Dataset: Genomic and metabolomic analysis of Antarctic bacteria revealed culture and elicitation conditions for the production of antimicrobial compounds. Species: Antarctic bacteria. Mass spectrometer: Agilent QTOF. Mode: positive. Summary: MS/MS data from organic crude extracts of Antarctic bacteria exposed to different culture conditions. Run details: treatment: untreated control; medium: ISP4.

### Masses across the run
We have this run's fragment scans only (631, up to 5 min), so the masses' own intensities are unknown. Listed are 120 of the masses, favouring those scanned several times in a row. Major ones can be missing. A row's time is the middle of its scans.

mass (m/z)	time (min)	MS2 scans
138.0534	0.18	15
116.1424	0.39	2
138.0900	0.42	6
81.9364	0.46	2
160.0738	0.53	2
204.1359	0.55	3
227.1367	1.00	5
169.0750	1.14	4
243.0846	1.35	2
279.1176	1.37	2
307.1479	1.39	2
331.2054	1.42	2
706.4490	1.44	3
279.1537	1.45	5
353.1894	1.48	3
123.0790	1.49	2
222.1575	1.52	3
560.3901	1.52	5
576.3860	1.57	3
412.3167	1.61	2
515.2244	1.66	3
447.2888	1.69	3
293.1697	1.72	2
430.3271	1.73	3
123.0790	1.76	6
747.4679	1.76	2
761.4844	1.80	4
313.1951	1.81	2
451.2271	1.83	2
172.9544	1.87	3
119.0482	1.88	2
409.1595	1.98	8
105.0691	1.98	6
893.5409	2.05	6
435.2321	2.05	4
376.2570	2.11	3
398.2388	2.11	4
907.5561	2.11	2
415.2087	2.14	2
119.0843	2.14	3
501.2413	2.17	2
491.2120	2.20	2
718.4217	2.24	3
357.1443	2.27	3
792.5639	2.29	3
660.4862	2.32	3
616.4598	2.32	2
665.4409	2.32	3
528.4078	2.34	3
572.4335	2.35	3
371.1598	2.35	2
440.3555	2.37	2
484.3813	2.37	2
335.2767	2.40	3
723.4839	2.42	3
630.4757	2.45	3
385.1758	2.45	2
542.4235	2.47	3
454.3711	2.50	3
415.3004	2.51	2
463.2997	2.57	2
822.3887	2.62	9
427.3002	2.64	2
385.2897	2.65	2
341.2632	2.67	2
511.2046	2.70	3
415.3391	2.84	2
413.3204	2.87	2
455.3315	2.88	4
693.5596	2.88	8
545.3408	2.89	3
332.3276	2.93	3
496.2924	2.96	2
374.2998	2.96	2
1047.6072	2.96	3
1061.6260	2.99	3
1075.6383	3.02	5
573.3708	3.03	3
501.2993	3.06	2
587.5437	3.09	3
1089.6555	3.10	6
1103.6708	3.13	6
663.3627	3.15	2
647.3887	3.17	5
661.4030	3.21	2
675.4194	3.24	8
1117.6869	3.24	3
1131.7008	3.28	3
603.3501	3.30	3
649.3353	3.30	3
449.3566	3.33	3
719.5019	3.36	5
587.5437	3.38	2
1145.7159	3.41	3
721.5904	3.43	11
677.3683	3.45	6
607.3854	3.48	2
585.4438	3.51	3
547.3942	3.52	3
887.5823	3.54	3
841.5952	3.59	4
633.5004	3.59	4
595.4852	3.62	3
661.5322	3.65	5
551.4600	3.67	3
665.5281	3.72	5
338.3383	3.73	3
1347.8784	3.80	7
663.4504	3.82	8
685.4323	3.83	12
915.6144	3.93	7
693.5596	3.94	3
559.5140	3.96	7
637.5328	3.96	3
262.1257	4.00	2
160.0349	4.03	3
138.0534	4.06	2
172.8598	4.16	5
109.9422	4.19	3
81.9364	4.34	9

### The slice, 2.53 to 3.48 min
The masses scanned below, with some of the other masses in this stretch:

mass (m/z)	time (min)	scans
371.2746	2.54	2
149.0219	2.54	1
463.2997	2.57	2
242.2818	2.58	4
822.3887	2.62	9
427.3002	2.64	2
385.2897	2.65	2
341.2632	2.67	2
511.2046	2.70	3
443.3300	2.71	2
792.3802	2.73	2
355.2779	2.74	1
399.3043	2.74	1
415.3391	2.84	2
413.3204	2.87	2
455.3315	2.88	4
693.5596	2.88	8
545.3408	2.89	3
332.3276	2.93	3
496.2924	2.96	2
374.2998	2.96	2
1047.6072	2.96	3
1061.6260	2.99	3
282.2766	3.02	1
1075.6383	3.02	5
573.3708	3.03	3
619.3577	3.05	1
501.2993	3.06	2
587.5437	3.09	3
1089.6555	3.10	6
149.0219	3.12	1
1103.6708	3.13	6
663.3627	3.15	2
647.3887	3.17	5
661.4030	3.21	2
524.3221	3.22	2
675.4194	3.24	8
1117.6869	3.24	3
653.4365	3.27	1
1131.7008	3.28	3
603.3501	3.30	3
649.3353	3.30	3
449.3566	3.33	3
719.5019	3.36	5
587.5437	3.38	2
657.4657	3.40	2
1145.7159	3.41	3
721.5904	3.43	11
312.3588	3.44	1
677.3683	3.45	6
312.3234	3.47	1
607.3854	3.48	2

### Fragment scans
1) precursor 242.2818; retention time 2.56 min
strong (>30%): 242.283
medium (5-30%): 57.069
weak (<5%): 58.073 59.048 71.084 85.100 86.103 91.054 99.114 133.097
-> The ion is C16H36N+. Likely class: Organonitrogen compounds.
Peaks: 57.069: C4H9+; 71.084: C5H11+; 85.100: C6H13+; 242.283: C16H36N+ precursor

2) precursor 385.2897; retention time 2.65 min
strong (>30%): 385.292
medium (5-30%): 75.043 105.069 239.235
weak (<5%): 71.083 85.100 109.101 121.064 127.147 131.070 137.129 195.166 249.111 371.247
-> Ion C20H42NaO5+, likely [M+Na]+ of C20H42O5; structure open. Likely class: Organooxygen compounds. This ion alone may not settle the call.
Peaks: 75.043: C3H7O2+; 85.100: C6H13+; 105.069: C8H9+; 109.101: C8H13+; 121.064: C8H9O+; 127.147: C9H19+; 131.070: C6H11O3+; 239.235: C16H31O+; 385.292: C20H42NaO5+ precursor

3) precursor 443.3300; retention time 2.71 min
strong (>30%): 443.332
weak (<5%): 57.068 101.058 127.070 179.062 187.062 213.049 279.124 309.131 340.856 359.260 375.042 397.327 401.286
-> Likely siloxane background ion. This scan alone may not settle the call.

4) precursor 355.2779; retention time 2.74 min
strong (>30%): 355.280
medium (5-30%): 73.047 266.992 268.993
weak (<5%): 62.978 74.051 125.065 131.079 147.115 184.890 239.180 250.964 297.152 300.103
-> Likely siloxane background ion. This scan alone may not settle the call.

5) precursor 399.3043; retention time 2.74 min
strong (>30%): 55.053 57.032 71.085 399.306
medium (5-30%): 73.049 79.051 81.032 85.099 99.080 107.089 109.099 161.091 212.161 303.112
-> Fragments with one fitting formula: 71.085 C5H11+, 57.032 C3H5O+, 55.053 C4H7+.

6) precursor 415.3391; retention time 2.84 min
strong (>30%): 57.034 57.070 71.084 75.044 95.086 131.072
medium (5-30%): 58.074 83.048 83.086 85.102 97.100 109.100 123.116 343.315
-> Ion C24H47O5+, likely [M+H]+ of C24H46O5; structure open. Likely class: Glycerolipids.
Peaks: 57.034: C3H5O+; 57.070: C4H9+; 71.084: C5H11+; 75.044: C3H7O2+; 83.048: C5H7O+; 83.086: C6H11+; 85.102: C6H13+; 95.086: C7H11+; 97.100: C7H13+; 109.100: C8H13+; 123.116: C9H15+
Chance of each structure for C24H48O6 [M+H-H2O]+: 3-(2,3-Dihydroxypropoxy)-2-hydroxypropyl stearate, CCCCCCCCCCCCCCCCCC(=O)OCC(O)COCC(O)CO (11%); [2-(2,3-dihydroxypropoxy)-3-hydroxypropyl] octadecanoate, CCCCCCCCCCCCCCCCCC(=O)OCC(CO)OCC(O)CO (3%); none of these (86%)

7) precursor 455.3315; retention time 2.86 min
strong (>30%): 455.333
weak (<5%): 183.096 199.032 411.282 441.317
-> Ion formula probably C24H48NaO6+. This scan alone may not settle the call.

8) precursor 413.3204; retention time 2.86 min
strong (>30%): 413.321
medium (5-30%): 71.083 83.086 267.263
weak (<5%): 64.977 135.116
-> The ion is C24H45O5+. This scan alone may not settle the call.

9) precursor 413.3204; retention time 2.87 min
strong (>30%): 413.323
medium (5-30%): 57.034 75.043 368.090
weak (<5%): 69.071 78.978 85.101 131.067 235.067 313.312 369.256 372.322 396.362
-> The ion is C24H45O5+. This scan alone may not settle the call.
Peaks: 57.034: C3H5O+; 69.071: C5H9+; 75.043: C3H7O2+; 85.101: C6H13+; 413.323: C24H45O5+ precursor

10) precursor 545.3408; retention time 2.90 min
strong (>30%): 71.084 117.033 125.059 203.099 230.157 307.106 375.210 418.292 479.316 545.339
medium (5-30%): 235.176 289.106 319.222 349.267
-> Fragments with one fitting formula: 71.084 C5H11+.

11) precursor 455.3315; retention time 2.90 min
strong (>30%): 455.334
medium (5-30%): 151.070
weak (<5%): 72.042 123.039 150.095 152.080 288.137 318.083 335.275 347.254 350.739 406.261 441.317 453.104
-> Ion formula probably C24H48NaO6+. This scan alone may not settle the call.

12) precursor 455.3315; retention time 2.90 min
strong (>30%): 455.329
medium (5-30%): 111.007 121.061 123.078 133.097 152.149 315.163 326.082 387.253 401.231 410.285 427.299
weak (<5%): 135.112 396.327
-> Ion formula probably C24H48NaO6+. This scan alone may not settle the call.
Peaks: 111.007: C5H3O3+; 121.061: C6H10NaO+; 123.078: C6H12NaO+; 427.299: C22H44NaO6+ (C2H4 lost); 455.329: C24H48NaO6+ precursor

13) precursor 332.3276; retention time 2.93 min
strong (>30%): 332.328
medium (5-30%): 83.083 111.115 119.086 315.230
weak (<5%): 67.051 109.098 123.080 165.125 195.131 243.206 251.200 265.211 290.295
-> Ion formula probably C23H42N+. This scan alone may not settle the call.

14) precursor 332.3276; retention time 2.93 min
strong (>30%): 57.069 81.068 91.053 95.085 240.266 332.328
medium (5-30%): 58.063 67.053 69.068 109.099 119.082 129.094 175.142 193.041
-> Tentatively dodecyl-[(4-ethylphenyl)methyl]-dimethylazanium, CCCCCCCCCCCC[N+](C)(C)Cc1ccc(CC)cc1 or a related isomer (C23H42N, [M]+). Likely class: Benzene and substituted derivatives. This scan alone may not settle the call.
Peaks: 57.069: C4H9+; 67.053: C5H7+; 69.068: C5H9+; 81.068: C6H9+; 91.053: C7H7+; 95.085: C7H11+; 240.266: C16H34N+ (C7H8 lost); 332.328: C23H42N+ precursor

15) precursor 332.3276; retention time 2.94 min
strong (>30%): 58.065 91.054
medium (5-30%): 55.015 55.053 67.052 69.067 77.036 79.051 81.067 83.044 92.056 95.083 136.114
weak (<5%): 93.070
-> Likely Benzyl-dimethyl-tetradecylammonium, CCCCCCCCCCCCCC[N+](C)(C)Cc1ccccc1 or a close isomer (C23H42N, [M]+). Likely class: Benzene and substituted derivatives. This scan alone may not settle the call.
Peaks: 55.053: C4H7+; 58.065: C3H8N+; 91.054: C7H7+; 93.070: C7H9+

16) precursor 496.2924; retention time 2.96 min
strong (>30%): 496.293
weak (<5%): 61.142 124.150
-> Ion formula probably C28H44NNaO3P+. This ion alone may not settle the call.

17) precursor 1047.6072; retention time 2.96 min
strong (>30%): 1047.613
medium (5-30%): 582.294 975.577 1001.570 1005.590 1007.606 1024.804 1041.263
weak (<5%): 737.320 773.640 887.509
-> Neutral losses: C2H2O to 1005.590, C2H6O to 1001.570.

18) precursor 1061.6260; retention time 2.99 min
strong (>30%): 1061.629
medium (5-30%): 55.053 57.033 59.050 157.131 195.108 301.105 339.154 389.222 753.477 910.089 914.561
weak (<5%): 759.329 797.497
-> Fragments with one fitting formula: 59.050 C3H7O+, 57.033 C3H5O+, 55.053 C4H7+.

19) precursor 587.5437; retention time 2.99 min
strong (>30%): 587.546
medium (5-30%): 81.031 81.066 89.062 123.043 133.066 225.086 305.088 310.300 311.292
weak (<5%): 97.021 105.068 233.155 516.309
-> Ion formula probably C36H72N2NaO2+. This ion alone may not settle the call.

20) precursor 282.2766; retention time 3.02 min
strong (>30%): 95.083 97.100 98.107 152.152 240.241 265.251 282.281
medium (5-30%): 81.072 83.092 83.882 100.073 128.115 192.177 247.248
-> The ion is C18H36NO+. This scan alone may not settle the call. Some main peaks are unassigned, so the spectrum may be mixed.

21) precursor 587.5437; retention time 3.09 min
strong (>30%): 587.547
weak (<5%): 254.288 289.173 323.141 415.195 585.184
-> The ion is C36H72N2NaO2+. This ion alone may not settle the call.

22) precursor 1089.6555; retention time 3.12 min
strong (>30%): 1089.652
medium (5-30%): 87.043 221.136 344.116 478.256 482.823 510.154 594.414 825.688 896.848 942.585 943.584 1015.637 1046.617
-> Fragments with one fitting formula: 87.043 C4H7O2+.

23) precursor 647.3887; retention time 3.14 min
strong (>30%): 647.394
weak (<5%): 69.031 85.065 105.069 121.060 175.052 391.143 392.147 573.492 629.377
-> Neutral losses: H2O to 629.377.

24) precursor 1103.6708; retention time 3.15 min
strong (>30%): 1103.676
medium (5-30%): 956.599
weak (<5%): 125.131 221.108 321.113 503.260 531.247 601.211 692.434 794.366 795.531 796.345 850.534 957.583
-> Fragments with one fitting formula: 125.131 C9H17+.

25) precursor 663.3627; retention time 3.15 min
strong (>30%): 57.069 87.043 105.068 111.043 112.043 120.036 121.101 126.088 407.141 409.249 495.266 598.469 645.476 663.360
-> Fragments with one fitting formula: 121.101 C9H13+, 87.043 C4H7O2+, 57.069 C4H9+.

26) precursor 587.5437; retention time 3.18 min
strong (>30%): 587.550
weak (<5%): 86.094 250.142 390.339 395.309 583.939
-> The ion is C36H72N2NaO2+. This ion alone may not settle the call.

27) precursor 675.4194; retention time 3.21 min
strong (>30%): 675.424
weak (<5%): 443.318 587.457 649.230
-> Ion formula probably C40H60NaO7+. This scan alone may not settle the call.

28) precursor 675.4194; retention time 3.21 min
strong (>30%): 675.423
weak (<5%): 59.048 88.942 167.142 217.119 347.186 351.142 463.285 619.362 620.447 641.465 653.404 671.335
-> Ion C40H60NaO7+, likely [M+Na]+ of C40H60O7; structure open. This scan alone may not settle the call.
Peaks: 59.048: C3H7O+; 167.142: C11H19O+; 217.119: C12H18NaO2+; 347.186: C20H27O5+; 463.285: C30H39O4+; 619.362: C36H52NaO7+ (C4H8 lost); 675.423: C40H60NaO7+ precursor

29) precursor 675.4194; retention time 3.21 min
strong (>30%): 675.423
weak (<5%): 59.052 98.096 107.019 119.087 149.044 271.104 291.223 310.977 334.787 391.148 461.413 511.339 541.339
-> Ion formula probably C40H60NaO7+. This scan alone may not settle the call.

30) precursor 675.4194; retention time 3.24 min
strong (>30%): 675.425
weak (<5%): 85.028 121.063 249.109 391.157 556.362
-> Ion C40H60NaO7+, likely [M+Na]+ of C40H60O7; structure open. This scan alone may not settle the call.
Peaks: 85.028: C4H5O2+; 675.425: C40H60NaO7+ precursor

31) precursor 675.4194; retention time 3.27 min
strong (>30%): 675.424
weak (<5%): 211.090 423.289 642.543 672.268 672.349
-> Ion formula probably C40H60NaO7+. This scan alone may not settle the call.

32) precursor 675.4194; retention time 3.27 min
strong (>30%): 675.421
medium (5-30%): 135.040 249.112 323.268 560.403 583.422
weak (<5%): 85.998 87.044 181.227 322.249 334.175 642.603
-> Ion formula probably C40H60NaO7+. This scan alone may not settle the call.
Peaks: 87.044: C4H7O2+; 135.040: C6H8NaO2+; 249.112: C14H17O4+; 675.421: C40H60NaO7+ precursor

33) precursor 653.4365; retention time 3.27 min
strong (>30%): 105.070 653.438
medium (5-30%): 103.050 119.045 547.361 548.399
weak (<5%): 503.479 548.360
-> Elutes with scan 28, and together they fit one molecule, C40H60O7, as [M+Na]+ there and [M+H]+ here. That would make the ion C40H61O7+.
Peaks: 105.070: C8H9+; 547.361: C32H51O7+; 653.438: C40H61O7+ precursor

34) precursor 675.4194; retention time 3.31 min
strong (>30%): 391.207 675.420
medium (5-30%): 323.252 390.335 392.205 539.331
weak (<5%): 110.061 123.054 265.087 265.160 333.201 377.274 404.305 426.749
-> Ion formula probably C40H60NaO7+. This scan alone may not settle the call.
Peaks: 265.087: C17H13O3+; 265.160: C19H21O+; 323.252: C18H36NaO3+; 333.201: C18H30NaO4+; 675.420: C40H60NaO7+ precursor

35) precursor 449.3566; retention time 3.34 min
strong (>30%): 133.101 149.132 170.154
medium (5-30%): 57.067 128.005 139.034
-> Fragments with one fitting formula: 149.132 C11H17+, 133.101 C10H13+.

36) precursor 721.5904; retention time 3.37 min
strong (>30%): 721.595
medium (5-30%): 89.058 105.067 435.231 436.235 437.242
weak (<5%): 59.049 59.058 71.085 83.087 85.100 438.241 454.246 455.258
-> Ion formula probably C51H77O2+. This scan alone may not settle the call.

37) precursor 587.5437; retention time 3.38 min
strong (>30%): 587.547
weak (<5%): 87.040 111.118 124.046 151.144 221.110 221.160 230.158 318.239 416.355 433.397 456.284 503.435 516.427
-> The ion is C36H72N2NaO2+. This ion alone may not settle the call.

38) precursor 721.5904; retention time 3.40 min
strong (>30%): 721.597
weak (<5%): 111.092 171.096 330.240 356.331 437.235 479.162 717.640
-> Ion formula probably C51H77O2+. This scan alone may not settle the call.

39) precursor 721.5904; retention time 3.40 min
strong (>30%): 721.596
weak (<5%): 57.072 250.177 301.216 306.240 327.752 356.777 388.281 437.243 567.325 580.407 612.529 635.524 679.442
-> Ion formula probably C51H77O2+. This scan alone may not settle the call.

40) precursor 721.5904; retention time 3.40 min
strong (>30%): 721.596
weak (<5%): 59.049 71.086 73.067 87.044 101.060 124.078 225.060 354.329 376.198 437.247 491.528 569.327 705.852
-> Ion formula probably C51H77O2+. This scan alone may not settle the call.

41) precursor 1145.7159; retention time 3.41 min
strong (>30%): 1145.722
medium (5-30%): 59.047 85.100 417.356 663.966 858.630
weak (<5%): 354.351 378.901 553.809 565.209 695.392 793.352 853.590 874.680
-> Fragments with one fitting formula: 85.100 C6H13+, 59.047 C3H7O+.

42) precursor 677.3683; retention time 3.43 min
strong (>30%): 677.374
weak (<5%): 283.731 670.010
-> Ion formula probably C41H49N4O5+. This scan alone may not settle the call.

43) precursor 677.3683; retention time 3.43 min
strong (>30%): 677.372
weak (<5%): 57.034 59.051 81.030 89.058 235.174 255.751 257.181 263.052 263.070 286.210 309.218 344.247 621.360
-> Ion formula probably C41H49N4O5+. This scan alone may not settle the call.
Peaks: 57.034: C3H5O+; 235.174: C9H23N4O3+; 263.070: C17H11O3+; 286.210: C14H28N3O3+; 677.372: C41H49N4O5+ precursor

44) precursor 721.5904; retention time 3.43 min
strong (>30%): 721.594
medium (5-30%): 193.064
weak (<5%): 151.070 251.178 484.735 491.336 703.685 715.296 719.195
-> Tentatively CC(=CCCC(C)=CCCC(C)CCCC(C)CCCC(C)=CCC1=C(C)C(=O)c2ccccc2C1=O)CCC=C(C)CCC1C(C)=CCCC1(C)C or a related isomer (C51H76O2, [M+H]+). This scan alone may not settle the call.
Peaks: 193.064: C14H9O+; 251.178: C19H23+; 721.594: C51H77O2+ precursor

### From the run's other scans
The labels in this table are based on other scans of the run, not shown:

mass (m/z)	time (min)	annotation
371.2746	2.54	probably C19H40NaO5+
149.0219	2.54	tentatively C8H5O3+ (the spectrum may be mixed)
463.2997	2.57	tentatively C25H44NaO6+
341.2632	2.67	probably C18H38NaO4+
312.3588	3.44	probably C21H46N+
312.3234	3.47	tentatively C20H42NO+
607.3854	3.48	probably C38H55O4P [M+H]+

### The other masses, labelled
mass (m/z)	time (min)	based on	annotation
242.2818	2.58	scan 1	C16H36N+
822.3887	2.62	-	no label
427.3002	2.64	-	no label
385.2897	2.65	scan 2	probably C20H42O5 [M+Na]+
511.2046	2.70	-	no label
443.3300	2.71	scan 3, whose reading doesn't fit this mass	no label
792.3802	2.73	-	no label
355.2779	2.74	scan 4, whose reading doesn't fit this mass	no label
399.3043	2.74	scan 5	no label
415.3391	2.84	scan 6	probably C24H46O5 [M+H]+
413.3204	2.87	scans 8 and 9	probably C24H45O5+
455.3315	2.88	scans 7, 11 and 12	tentatively C24H48NaO6+
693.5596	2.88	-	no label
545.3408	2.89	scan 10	no label
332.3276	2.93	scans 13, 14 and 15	likely Benzyl-dimethyl-tetradecylammonium or an isomer, C23H42N [M]+, usually a lab contaminant
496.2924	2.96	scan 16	tentatively C28H44NNaO3P+
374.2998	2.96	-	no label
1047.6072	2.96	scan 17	no label
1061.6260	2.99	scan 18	no label
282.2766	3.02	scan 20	probably C18H36NO+ (the spectrum may be mixed)
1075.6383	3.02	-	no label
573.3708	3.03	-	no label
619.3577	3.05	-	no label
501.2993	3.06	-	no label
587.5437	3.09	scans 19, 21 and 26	tentatively C36H72N2NaO2+
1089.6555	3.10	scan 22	no label
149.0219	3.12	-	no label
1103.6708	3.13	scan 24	no label
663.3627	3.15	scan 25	no label
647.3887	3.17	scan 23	no label
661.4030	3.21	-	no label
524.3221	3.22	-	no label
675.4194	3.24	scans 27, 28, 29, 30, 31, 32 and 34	probably C40H60O7 [M+Na]+
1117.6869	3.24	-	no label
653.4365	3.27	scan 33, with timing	probably [M+H]+ of the molecule that gives 675.4194 (C40H60O7)
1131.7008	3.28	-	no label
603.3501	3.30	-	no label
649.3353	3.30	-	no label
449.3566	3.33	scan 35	no label
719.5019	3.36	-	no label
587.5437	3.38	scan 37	probably C36H72N2NaO2+
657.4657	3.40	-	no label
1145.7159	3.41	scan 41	no label
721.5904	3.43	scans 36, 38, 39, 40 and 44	tentatively CC(=CCCC(C)=CCCC(C)CCCC(C)CCCC(C)=CCC1=C(C)C(=O)c2ccccc2C1=O)CCC=C(C)CCC1C(C)=CCCC1(C)C or an isomer, C51H76O2 [M+H]+
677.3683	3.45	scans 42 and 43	tentatively C41H49N4O5+

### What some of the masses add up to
- At 3.24 min, 2 masses probably come from one molecule, C40H60O7: 675.4194 [M+Na]+ and 653.4365 [M+H]+.